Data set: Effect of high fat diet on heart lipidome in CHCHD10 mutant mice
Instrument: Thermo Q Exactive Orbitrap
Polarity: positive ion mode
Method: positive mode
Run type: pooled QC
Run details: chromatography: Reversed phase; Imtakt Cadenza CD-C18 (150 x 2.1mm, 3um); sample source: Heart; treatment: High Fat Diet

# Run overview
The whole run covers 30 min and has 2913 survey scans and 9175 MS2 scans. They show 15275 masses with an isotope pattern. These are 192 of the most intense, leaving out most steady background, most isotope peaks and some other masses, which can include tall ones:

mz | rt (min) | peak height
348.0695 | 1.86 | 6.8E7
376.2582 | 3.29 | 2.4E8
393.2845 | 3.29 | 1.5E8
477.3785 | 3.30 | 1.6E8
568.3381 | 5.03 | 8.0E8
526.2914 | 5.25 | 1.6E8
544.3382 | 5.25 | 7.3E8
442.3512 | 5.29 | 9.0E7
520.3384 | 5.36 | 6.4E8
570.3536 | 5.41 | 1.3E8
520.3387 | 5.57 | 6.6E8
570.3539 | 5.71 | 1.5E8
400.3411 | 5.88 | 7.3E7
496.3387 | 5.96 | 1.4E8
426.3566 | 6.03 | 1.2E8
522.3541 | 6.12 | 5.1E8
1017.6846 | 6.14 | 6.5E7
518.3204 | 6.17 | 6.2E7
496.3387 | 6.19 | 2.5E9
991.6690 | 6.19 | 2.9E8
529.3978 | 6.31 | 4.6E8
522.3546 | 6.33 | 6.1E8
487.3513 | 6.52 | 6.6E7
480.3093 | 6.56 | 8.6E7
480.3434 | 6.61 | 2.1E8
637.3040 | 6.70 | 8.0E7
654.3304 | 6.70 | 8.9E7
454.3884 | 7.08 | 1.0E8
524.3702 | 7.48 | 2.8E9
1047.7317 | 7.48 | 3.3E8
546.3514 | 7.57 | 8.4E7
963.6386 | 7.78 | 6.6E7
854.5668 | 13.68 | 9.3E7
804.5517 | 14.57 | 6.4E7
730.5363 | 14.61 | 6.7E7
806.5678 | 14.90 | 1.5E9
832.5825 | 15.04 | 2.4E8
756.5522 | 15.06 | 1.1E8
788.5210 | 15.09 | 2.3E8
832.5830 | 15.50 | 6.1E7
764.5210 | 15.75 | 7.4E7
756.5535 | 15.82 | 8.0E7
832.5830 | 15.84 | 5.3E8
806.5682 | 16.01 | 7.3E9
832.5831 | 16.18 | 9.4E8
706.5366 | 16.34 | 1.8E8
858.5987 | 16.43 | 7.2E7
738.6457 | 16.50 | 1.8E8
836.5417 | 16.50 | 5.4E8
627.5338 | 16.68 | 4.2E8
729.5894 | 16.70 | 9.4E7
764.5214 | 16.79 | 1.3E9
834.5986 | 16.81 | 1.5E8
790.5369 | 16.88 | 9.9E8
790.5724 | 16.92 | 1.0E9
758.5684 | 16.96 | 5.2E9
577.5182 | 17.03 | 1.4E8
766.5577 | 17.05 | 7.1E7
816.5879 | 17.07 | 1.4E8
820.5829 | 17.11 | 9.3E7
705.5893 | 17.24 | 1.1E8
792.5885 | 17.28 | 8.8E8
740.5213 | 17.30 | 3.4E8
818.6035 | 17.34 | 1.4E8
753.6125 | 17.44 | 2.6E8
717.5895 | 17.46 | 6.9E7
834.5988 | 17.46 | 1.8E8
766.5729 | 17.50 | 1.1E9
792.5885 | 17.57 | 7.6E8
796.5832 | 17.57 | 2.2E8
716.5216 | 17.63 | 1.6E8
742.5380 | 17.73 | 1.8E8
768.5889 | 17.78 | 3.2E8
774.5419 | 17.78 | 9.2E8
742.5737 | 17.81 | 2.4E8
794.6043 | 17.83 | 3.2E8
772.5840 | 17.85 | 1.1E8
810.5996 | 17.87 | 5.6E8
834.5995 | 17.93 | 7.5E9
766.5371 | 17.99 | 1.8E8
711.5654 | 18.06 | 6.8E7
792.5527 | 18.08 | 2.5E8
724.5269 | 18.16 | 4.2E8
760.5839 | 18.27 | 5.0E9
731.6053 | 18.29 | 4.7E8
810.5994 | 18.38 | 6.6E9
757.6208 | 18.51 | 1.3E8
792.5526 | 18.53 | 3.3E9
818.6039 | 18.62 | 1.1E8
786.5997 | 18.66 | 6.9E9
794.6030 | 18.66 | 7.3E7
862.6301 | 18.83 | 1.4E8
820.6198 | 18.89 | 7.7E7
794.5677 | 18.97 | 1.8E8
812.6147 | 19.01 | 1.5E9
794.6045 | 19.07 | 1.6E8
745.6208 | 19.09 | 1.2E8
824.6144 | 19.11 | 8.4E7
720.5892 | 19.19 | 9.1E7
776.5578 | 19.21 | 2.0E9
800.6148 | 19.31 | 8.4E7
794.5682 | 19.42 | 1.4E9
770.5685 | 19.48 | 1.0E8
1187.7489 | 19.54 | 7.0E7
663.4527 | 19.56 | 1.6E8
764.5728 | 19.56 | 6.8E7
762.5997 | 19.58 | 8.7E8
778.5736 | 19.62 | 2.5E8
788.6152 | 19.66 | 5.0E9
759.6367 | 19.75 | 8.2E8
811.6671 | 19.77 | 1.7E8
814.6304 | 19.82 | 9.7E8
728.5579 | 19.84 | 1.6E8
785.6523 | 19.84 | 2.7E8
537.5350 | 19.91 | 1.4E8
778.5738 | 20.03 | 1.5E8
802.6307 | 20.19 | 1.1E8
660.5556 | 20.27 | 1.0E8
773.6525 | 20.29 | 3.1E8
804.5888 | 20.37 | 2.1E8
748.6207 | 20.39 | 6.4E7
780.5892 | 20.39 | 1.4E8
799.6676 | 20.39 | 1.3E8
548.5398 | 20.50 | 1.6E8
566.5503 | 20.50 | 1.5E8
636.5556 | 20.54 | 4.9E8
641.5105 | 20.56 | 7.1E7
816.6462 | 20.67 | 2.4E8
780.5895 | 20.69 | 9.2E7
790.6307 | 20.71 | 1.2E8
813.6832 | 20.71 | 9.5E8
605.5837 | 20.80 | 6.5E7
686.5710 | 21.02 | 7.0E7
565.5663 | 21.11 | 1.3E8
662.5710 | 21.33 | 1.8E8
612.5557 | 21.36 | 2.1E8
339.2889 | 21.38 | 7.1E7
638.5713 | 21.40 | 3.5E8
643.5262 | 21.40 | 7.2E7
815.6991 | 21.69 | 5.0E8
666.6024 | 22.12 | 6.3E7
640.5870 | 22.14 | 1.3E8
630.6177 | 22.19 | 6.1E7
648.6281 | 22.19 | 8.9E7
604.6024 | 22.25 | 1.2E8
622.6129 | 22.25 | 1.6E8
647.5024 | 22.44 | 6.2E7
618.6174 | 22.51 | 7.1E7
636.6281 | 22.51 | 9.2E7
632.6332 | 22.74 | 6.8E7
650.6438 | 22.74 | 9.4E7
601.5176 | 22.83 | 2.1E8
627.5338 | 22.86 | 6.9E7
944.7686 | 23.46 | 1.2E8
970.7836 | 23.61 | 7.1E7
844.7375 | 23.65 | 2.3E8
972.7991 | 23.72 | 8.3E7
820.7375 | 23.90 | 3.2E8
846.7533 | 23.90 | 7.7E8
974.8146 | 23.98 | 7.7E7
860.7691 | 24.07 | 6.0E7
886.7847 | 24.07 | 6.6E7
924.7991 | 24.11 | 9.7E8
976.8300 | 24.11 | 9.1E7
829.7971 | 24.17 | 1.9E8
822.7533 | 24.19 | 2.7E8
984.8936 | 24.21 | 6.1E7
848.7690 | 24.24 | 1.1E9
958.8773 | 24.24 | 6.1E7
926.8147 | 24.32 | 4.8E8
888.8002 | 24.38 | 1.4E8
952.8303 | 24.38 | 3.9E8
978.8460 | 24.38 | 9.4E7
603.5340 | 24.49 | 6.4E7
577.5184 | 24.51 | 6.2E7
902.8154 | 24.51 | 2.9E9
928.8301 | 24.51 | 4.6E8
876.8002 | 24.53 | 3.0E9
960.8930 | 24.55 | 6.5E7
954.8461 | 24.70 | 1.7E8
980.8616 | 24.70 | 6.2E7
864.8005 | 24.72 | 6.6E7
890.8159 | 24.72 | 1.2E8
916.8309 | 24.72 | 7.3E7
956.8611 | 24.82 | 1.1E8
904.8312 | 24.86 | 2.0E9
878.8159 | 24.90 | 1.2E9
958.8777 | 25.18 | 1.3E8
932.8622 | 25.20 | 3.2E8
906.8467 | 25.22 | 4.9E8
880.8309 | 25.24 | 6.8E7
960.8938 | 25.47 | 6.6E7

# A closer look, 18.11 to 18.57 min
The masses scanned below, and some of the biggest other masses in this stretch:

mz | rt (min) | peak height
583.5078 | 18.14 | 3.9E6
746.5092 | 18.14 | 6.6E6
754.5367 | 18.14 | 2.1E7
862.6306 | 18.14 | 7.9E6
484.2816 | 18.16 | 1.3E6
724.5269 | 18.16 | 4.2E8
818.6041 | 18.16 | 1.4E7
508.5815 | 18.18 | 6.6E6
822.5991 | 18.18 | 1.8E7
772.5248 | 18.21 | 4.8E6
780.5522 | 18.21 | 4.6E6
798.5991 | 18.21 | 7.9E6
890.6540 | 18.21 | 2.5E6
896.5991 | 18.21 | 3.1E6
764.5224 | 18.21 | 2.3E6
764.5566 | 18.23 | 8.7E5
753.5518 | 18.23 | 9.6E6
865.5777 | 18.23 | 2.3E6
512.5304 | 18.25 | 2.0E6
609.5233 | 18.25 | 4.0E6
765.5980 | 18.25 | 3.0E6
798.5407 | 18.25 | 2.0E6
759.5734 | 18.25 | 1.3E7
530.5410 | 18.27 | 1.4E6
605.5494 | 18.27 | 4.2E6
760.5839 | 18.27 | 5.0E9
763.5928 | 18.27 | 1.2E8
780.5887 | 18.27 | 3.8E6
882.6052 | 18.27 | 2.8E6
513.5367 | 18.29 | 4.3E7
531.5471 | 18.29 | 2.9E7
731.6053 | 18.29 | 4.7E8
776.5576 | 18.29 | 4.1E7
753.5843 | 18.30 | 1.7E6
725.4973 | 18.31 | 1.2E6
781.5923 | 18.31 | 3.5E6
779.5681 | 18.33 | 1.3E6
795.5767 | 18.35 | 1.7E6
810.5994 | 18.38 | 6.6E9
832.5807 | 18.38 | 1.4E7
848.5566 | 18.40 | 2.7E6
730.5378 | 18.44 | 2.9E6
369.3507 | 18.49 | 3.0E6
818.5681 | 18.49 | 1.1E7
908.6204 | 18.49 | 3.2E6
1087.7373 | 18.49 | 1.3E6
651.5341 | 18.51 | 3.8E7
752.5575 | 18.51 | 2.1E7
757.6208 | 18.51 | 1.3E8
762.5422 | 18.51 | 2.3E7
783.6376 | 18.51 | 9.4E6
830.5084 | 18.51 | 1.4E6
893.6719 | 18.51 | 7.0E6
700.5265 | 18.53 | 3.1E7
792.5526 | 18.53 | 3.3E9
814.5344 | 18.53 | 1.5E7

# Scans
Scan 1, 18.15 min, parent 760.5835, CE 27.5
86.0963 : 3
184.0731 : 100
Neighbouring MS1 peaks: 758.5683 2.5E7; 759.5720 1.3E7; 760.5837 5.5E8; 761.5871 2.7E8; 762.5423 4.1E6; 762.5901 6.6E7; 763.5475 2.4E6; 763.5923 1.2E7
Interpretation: C42H83NO8P+; most likely C42H82NO8P as [M+H]+. No structure assigned.

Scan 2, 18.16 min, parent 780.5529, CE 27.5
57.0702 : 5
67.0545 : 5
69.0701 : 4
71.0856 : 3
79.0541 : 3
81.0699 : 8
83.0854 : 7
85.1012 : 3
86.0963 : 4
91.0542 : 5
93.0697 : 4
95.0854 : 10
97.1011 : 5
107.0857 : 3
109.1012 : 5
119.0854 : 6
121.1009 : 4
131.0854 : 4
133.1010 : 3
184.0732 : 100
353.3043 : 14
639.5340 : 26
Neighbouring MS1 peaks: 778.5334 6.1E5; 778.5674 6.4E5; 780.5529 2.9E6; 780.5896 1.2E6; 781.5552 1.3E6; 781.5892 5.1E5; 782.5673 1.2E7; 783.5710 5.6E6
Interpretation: Composition C44H79NO8P+; not identified further. Class: Glycerophospholipids.
Assigned peaks: 57.0702 C4H9+ | 67.0545 C5H7+ | 69.0701 C5H9+ | 81.0699 C6H9+ | 83.0854 C6H11+ | 91.0542 C7H7+ | 93.0697 C7H9+ | 95.0854 C7H11+ | 97.1011 C7H13+ | 109.1012 C8H13+ | 119.0854 C9H11+ | 131.0854 C10H11+ | 353.3043 C22H41O3+ | 639.5340 C42H71O4+

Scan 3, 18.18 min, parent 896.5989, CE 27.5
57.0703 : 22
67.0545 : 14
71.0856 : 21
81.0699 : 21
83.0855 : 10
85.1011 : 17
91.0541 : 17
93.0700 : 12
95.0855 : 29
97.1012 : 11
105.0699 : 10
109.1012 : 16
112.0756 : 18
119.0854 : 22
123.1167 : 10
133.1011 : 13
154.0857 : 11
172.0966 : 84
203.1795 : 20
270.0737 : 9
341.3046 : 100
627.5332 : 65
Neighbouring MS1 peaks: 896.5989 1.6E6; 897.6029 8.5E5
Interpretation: Low-mass fragments fit 172.0966 C8H14NO3+, 133.1011 C10H13+, 123.1167 C9H15+, 119.0854 C9H11+, 112.0756 C6H10NO+, 109.1012 C8H13+, 105.0699 C8H9+, 97.1012 C7H13+, 95.0855 C7H11+, 93.0700 C7H9+, 91.0541 C7H7+, 85.1011 C6H13+, 83.0855 C6H11+, 81.0699 C6H9+, 71.0856 C5H11+, 67.0545 C5H7+, 57.0703 C4H9+.

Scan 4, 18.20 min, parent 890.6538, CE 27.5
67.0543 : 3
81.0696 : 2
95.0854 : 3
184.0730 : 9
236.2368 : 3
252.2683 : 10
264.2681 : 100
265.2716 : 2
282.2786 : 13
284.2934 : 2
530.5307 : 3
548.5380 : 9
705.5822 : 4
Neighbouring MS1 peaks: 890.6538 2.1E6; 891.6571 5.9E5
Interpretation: C48H92NO13+; most likely C48H91NO13 as [M+H]+. No structure assigned.
Assigned peaks: 252.2683 C17H34N+ | 264.2681 C18H34N+ | 282.2786 C18H36NO+ | 548.5380 C36H70NO2+

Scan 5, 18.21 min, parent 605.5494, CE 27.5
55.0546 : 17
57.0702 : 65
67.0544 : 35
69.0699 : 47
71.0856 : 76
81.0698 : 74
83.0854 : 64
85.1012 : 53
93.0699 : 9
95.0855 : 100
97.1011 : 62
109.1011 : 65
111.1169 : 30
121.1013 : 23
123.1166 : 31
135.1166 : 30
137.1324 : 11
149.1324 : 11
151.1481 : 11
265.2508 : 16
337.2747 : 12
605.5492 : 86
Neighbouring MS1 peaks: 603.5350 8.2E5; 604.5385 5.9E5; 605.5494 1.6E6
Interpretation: Composition C39H73O4+; not identified further. Class: Glycerolipids.
Assigned peaks: 55.0546 C4H7+ | 57.0702 C4H9+ | 67.0544 C5H7+ | 69.0699 C5H9+ | 71.0856 C5H11+ | 81.0698 C6H9+ | 83.0854 C6H11+ | 85.1012 C6H13+ | 93.0699 C7H9+ | 95.0855 C7H11+ | 97.1011 C7H13+ | 109.1011 C8H13+ | 111.1169 C8H15+ | 121.1013 C9H13+ | 123.1166 C9H15+ | 135.1166 C10H15+ | 137.1324 C10H17+ | 149.1324 C11H17+ | 151.1481 C11H19+ | 337.2747 C21H37O3+ | 605.5492 C39H73O4+ precursor

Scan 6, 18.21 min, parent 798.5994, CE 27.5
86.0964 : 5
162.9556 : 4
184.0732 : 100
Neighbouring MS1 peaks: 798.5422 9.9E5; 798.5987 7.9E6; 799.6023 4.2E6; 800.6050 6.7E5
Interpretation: Best ion formula, uncertain: C45H85NO8P+.
Assigned peaks: 86.0964 C5H12N+

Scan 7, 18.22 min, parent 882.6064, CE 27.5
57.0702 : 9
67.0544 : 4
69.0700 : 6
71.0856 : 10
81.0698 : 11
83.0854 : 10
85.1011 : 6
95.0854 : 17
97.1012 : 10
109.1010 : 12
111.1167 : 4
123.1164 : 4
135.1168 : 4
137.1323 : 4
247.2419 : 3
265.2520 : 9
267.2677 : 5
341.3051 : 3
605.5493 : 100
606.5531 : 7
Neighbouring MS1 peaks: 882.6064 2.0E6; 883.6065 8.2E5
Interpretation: [M+NH4]+ of PI 36:1, C45H85O13P (rule-based lipid annotation). Sum composition; the individual chains are not resolved.
Assigned peaks: 57.0702 C4H9+ | 67.0544 C5H7+ | 69.0700 C5H9+ | 71.0856 C5H11+ | 81.0698 C6H9+ | 83.0854 C6H11+ | 85.1011 C6H13+ | 95.0854 C7H11+ | 97.1012 C7H13+ | 109.1010 C8H13+ | 111.1167 C8H15+ | 123.1164 C9H15+ | 265.2520 C18H33O+ | 267.2677 C18H35O+ | 605.5493 C39H73O4+

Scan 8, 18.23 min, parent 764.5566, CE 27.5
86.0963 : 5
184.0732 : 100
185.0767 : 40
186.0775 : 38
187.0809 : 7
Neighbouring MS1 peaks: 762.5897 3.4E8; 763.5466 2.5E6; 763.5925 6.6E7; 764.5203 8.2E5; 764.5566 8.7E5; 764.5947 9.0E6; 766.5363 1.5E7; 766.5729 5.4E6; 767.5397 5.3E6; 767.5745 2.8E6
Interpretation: Best ion formula, uncertain: C44H79NO7P+. The spectrum may be mixed.
Assigned peaks: 86.0963 C5H12N+

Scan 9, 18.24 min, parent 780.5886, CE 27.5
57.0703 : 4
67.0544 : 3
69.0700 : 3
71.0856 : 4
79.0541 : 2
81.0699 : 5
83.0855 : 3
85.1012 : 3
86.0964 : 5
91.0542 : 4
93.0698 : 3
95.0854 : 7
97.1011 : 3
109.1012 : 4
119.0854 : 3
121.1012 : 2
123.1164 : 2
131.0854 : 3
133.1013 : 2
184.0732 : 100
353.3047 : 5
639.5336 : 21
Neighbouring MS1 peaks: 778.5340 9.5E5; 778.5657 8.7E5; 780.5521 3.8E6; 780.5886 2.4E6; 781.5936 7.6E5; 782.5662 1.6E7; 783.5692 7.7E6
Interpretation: Best ion formula, uncertain: C45H83NO7P+. The spectrum may be mixed.
Assigned peaks: 81.0699 C6H9+ | 86.0964 C5H12N+ | 91.0542 C7H7+ | 95.0854 C7H11+ | 109.1012 C8H13+ | 353.3047 C22H41O3+

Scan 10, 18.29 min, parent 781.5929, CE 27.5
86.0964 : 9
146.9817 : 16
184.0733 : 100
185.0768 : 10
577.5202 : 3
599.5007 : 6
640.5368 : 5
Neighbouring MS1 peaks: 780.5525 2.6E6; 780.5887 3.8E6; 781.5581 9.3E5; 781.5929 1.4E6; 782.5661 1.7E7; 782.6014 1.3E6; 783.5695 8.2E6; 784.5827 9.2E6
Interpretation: Best ion formula, uncertain: C45H83NO7P+.

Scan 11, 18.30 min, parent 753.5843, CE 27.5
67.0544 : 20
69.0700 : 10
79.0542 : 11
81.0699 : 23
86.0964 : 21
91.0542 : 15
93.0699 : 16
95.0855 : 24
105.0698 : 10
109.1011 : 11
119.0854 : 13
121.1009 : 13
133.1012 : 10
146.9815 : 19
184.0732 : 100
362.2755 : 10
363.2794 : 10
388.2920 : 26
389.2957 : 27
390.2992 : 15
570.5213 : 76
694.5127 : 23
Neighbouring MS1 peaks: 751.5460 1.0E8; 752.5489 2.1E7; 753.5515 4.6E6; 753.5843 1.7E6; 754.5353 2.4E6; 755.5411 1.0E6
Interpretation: Best ion formula, uncertain: C41H83N2NaO6P+. This ion alone may not settle the call. The spectrum may be mixed.
Assigned peaks: 67.0544 C5H7+ | 69.0700 C5H9+ | 79.0542 C6H7+ | 81.0699 C6H9+ | 86.0964 C5H12N+ | 91.0542 C7H7+ | 93.0699 C7H9+ | 95.0855 C7H11+ | 105.0698 C8H9+ | 109.1011 C8H13+ | 119.0854 C9H11+ | 121.1009 C9H13+ | 133.1012 C10H13+ | 146.9815 C2H5NaO4P+ | 570.5213 C36H69NNaO2+ | 694.5127 C38H74NNaO6P+ loss of C3H9N

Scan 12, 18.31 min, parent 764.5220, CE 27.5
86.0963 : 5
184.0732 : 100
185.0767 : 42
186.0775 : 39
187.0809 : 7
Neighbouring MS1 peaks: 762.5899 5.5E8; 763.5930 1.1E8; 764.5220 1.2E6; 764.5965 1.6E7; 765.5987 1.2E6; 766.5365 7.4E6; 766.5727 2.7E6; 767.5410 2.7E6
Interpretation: Best ion formula, uncertain: C43H75NO8P+. The spectrum may be mixed.
Assigned peaks: 86.0963 C5H12N+

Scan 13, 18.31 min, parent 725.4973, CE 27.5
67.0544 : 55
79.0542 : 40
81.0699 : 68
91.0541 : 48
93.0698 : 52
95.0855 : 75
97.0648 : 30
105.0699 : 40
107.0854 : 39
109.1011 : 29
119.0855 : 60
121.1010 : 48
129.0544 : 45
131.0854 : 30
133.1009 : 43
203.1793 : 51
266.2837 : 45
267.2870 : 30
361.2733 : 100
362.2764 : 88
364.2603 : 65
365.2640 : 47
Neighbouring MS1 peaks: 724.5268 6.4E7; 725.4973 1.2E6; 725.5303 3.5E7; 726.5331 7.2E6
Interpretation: Best ion formula, uncertain: C44H69O8+. The spectrum may be mixed.
Assigned peaks: 67.0544 C5H7+ | 79.0542 C6H7+ | 81.0699 C6H9+ | 91.0541 C7H7+ | 93.0698 C7H9+ | 95.0855 C7H11+ | 97.0648 C6H9O+ | 105.0699 C8H9+ | 107.0854 C8H11+ | 109.1011 C8H13+ | 119.0855 C9H11+ | 121.1010 C9H13+ | 129.0544 C6H9O3+ | 131.0854 C10H11+ | 133.1009 C10H13+ | 203.1793 C15H23+ | 361.2733 C23H37O3+ | 364.2603 C22H36O4+•

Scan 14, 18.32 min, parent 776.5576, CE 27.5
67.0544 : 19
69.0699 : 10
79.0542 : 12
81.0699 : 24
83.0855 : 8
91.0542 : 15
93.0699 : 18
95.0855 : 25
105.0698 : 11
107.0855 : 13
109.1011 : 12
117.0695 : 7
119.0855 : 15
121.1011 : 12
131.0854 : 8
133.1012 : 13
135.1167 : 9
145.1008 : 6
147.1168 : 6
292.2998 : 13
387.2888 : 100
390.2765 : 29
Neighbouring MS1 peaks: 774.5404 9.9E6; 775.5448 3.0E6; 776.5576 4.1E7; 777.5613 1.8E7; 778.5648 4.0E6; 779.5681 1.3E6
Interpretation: Composition C45H79NO7P+; not identified further. Class: Glycerophospholipids.
Assigned peaks: 67.0544 C5H7+ | 69.0699 C5H9+ | 79.0542 C6H7+ | 81.0699 C6H9+ | 83.0855 C6H11+ | 91.0542 C7H7+ | 93.0699 C7H9+ | 95.0855 C7H11+ | 105.0698 C8H9+ | 107.0855 C8H11+ | 109.1011 C8H13+ | 117.0695 C9H9+ | 119.0855 C9H11+ | 121.1011 C9H13+ | 131.0854 C10H11+ | 133.1012 C10H13+ | 135.1167 C10H15+ | 145.1008 C11H13+ | 147.1168 C11H15+ | 292.2998 C20H38N+ | 387.2888 C25H39O3+ | 390.2765 C20H41NO4P+

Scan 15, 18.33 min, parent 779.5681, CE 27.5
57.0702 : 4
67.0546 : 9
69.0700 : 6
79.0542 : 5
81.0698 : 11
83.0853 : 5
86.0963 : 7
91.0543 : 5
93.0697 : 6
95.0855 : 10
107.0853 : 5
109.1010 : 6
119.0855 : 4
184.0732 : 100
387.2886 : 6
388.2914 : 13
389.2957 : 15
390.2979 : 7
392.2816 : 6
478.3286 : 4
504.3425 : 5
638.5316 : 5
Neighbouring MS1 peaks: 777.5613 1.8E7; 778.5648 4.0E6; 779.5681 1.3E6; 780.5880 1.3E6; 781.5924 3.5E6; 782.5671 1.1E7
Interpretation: Low-mass fragments fit 109.1010 C8H13+, 107.0853 C8H11+, 95.0855 C7H11+, 93.0697 C7H9+, 86.0963 C5H12N+, 83.0853 C6H11+, 81.0698 C6H9+, 79.0542 C6H7+, 69.0700 C5H9+, 67.0546 C5H7+.

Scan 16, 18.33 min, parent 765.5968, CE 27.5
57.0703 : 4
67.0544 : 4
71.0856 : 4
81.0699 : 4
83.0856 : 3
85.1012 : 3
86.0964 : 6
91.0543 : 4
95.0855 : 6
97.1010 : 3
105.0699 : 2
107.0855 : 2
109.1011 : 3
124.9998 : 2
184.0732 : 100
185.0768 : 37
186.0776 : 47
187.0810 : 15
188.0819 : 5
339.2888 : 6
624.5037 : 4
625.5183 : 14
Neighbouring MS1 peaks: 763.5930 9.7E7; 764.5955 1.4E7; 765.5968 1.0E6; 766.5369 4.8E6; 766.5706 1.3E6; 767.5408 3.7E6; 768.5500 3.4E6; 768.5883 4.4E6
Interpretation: Low-mass fragments fit 95.0855 C7H11+, 86.0964 C5H12N+.

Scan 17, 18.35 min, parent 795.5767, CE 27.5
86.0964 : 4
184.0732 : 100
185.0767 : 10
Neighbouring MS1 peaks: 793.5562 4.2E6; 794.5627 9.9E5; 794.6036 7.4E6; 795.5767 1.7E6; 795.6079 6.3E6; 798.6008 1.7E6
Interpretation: Probably SM 38:2;O2, C43H85N2O6P, as [M+K]+. This ion alone may not settle the call. The spectrum may be mixed.
Assigned peaks: 86.0964 C5H12N+

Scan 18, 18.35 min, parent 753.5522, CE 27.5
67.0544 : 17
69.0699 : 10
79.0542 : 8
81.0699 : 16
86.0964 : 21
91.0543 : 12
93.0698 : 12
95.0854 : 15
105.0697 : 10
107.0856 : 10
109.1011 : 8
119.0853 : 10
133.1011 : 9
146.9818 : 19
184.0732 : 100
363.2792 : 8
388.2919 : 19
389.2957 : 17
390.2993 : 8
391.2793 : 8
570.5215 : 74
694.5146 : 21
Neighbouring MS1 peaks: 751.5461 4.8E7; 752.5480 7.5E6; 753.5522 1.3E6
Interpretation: Low-mass fragments fit 133.1011 C10H13+, 119.0853 C9H11+, 109.1011 C8H13+, 107.0856 C8H11+, 105.0697 C8H9+, 95.0854 C7H11+, 93.0698 C7H9+, 91.0543 C7H7+, 86.0964 C5H12N+, 81.0699 C6H9+, 79.0542 C6H7+, 69.0699 C5H9+, 67.0544 C5H7+.

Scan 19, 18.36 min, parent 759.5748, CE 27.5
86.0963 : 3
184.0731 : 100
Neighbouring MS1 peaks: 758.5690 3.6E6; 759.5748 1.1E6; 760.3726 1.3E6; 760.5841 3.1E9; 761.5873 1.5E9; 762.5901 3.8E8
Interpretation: Probably PC 34:2, C42H80NO8P, as [M+H]+. The selected precursor is its M+1 isotope peak.

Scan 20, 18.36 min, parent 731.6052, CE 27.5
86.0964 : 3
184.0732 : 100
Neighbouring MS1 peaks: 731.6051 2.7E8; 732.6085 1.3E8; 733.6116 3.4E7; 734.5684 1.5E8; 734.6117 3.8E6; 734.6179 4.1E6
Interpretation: Composition C41H84N2O6P+; not identified further. Class: Sphingolipids.

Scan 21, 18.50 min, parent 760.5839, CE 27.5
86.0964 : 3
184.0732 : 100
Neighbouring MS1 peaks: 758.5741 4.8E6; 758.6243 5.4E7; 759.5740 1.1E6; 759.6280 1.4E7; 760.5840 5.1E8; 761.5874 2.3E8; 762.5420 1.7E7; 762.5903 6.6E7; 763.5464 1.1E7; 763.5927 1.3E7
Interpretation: C42H83NO8P+; most likely C42H82NO8P as [M+H]+. No structure assigned.

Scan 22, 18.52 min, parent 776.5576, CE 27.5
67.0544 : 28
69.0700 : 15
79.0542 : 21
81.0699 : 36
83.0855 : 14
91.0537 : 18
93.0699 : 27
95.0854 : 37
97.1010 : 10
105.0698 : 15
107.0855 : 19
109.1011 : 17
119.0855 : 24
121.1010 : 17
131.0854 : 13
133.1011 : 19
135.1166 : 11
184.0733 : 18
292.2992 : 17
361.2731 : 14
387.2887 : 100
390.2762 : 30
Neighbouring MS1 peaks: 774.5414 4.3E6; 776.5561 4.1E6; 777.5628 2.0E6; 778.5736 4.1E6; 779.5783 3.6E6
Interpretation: C45H79NO7P+; most likely C45H78NO7P as [M+H]+. No structure assigned. Class: Glycerophospholipids.
Assigned peaks: 67.0544 C5H7+ | 69.0700 C5H9+ | 79.0542 C6H7+ | 81.0699 C6H9+ | 83.0855 C6H11+ | 91.0537 C7H7+ | 93.0699 C7H9+ | 95.0854 C7H11+ | 97.1010 C7H13+ | 105.0698 C8H9+ | 107.0855 C8H11+ | 109.1011 C8H13+ | 119.0855 C9H11+ | 121.1010 C9H13+ | 131.0854 C10H11+ | 133.1011 C10H13+ | 135.1166 C10H15+ | 292.2992 C20H38N+ | 361.2731 C23H37O3+ | 387.2887 C25H39O3+ | 390.2762 C20H41NO4P+

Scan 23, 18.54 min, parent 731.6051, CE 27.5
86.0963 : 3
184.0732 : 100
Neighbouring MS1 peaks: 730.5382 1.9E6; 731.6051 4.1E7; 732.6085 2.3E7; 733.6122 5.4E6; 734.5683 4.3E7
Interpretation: Composition C41H84N2O6P+; not identified further. Class: Sphingolipids.

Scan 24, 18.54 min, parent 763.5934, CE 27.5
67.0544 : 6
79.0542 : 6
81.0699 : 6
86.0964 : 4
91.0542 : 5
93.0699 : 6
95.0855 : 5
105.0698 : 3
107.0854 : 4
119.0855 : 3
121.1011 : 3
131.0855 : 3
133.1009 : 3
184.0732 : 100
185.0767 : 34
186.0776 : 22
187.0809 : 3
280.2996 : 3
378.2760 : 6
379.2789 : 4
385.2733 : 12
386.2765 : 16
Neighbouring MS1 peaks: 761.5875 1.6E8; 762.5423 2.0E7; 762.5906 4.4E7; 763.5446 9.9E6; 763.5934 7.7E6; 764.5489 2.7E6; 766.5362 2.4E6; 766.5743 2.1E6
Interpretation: Best ion formula, uncertain: C41H84N2O8P+. The spectrum may be mixed.
Assigned peaks: 67.0544 C5H7+ | 79.0542 C6H7+ | 81.0699 C6H9+ | 86.0964 C5H12N+ | 91.0542 C7H7+ | 93.0699 C7H9+ | 95.0855 C7H11+ | 378.2760 C19H41NO4P+ | 385.2733 C25H37O3+

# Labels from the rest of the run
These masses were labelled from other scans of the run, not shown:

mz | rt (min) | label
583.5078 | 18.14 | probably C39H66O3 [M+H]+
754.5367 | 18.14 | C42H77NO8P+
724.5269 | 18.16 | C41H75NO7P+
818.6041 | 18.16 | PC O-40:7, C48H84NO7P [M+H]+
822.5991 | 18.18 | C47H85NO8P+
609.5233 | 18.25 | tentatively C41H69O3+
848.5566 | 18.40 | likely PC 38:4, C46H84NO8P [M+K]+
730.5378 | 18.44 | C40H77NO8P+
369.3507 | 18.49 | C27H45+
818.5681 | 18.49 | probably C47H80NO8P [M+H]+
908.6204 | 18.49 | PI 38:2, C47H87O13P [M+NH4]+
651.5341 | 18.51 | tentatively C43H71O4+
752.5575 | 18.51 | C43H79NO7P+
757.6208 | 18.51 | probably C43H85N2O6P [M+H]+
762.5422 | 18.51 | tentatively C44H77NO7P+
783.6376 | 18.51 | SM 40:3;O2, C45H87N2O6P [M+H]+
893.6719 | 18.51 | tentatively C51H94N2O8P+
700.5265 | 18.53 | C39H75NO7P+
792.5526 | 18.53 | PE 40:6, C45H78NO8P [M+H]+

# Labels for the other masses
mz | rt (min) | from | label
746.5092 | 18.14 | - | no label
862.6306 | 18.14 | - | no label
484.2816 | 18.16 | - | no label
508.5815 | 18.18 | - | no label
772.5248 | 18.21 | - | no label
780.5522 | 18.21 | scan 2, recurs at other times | C44H79NO8P+ (perhaps background, or a peak's tail)
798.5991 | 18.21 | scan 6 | tentatively C45H85NO8P+
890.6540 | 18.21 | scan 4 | probably C48H91NO13 [M+H]+
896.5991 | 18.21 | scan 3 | no label
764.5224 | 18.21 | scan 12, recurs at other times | tentatively C43H75NO8P+ (the spectrum may be mixed) (perhaps background, or a peak's tail)
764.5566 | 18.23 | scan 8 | tentatively C44H79NO7P+ (the spectrum may be mixed)
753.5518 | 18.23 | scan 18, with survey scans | probably an isotope peak of 750.5424
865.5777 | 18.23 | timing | probably [M+H]+ of the molecule that gives 882.6052 (PI 36:1)
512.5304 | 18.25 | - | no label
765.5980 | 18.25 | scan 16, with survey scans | probably an isotope peak of 760.5839
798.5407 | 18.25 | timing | probably [M+K]+ of the molecule that gives 760.5839 (C42H82NO8P)
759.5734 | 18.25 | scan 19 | perhaps an isotope peak of C42H81NO8P+
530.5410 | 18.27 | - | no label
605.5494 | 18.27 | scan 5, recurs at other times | C39H73O4+ (perhaps background, or a peak's tail)
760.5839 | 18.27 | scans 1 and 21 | probably C42H82NO8P [M+H]+
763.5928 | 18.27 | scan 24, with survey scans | probably an isotope peak of 760.5839, and not the ion that its scan alone suggests
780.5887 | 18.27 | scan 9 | tentatively C45H83NO7P+ (the spectrum may be mixed)
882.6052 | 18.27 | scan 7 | PI 36:1, C45H85O13P [M+NH4]+
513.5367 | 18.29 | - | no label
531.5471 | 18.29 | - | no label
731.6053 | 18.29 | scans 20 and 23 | C41H84N2O6P+
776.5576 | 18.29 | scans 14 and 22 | probably C45H78NO7P [M+H]+
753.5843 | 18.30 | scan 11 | tentatively C41H83N2NaO6P+ (the spectrum may be mixed)
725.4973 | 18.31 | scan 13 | tentatively C44H69O8+ (the spectrum may be mixed)
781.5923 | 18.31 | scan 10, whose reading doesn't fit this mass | no label
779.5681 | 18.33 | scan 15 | no label
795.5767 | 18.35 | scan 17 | likely SM 38:2;O2, C43H85N2O6P [M+K]+ (the spectrum may be mixed)
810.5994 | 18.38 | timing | probably [M+H]+ of the molecule that gives 848.5566 (likely PC 38:4)
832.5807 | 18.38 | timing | probably [M+Na]+ of the molecule that gives 848.5566 (likely PC 38:4)
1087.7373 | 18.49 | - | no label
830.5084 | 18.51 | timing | probably [M+K]+ of the molecule that gives 792.5526 (PE 40:6)
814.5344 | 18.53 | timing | probably [M+Na]+ of the molecule that gives 792.5526 (PE 40:6)

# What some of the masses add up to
- At 18.27 min, 2 masses probably come from one molecule, PI 36:1 (C45H85O13P): 882.6052 [M+NH4]+ and 865.5777 [M+H]+.
- At 18.27 min, 2 masses probably come from one molecule, C42H82NO8P: 760.5839 [M+H]+ and 798.5407 [M+K]+.
- At 18.40 min, 3 masses probably come from one molecule, likely PC 38:4 (C46H84NO8P): 848.5566 [M+K]+, 810.5994 [M+H]+ and 832.5807 [M+Na]+.
- At 18.53 min, 3 masses probably come from one molecule, PE 40:6 (C45H78NO8P): 792.5526 [M+H]+, 814.5344 [M+Na]+ and 830.5084 [M+K]+.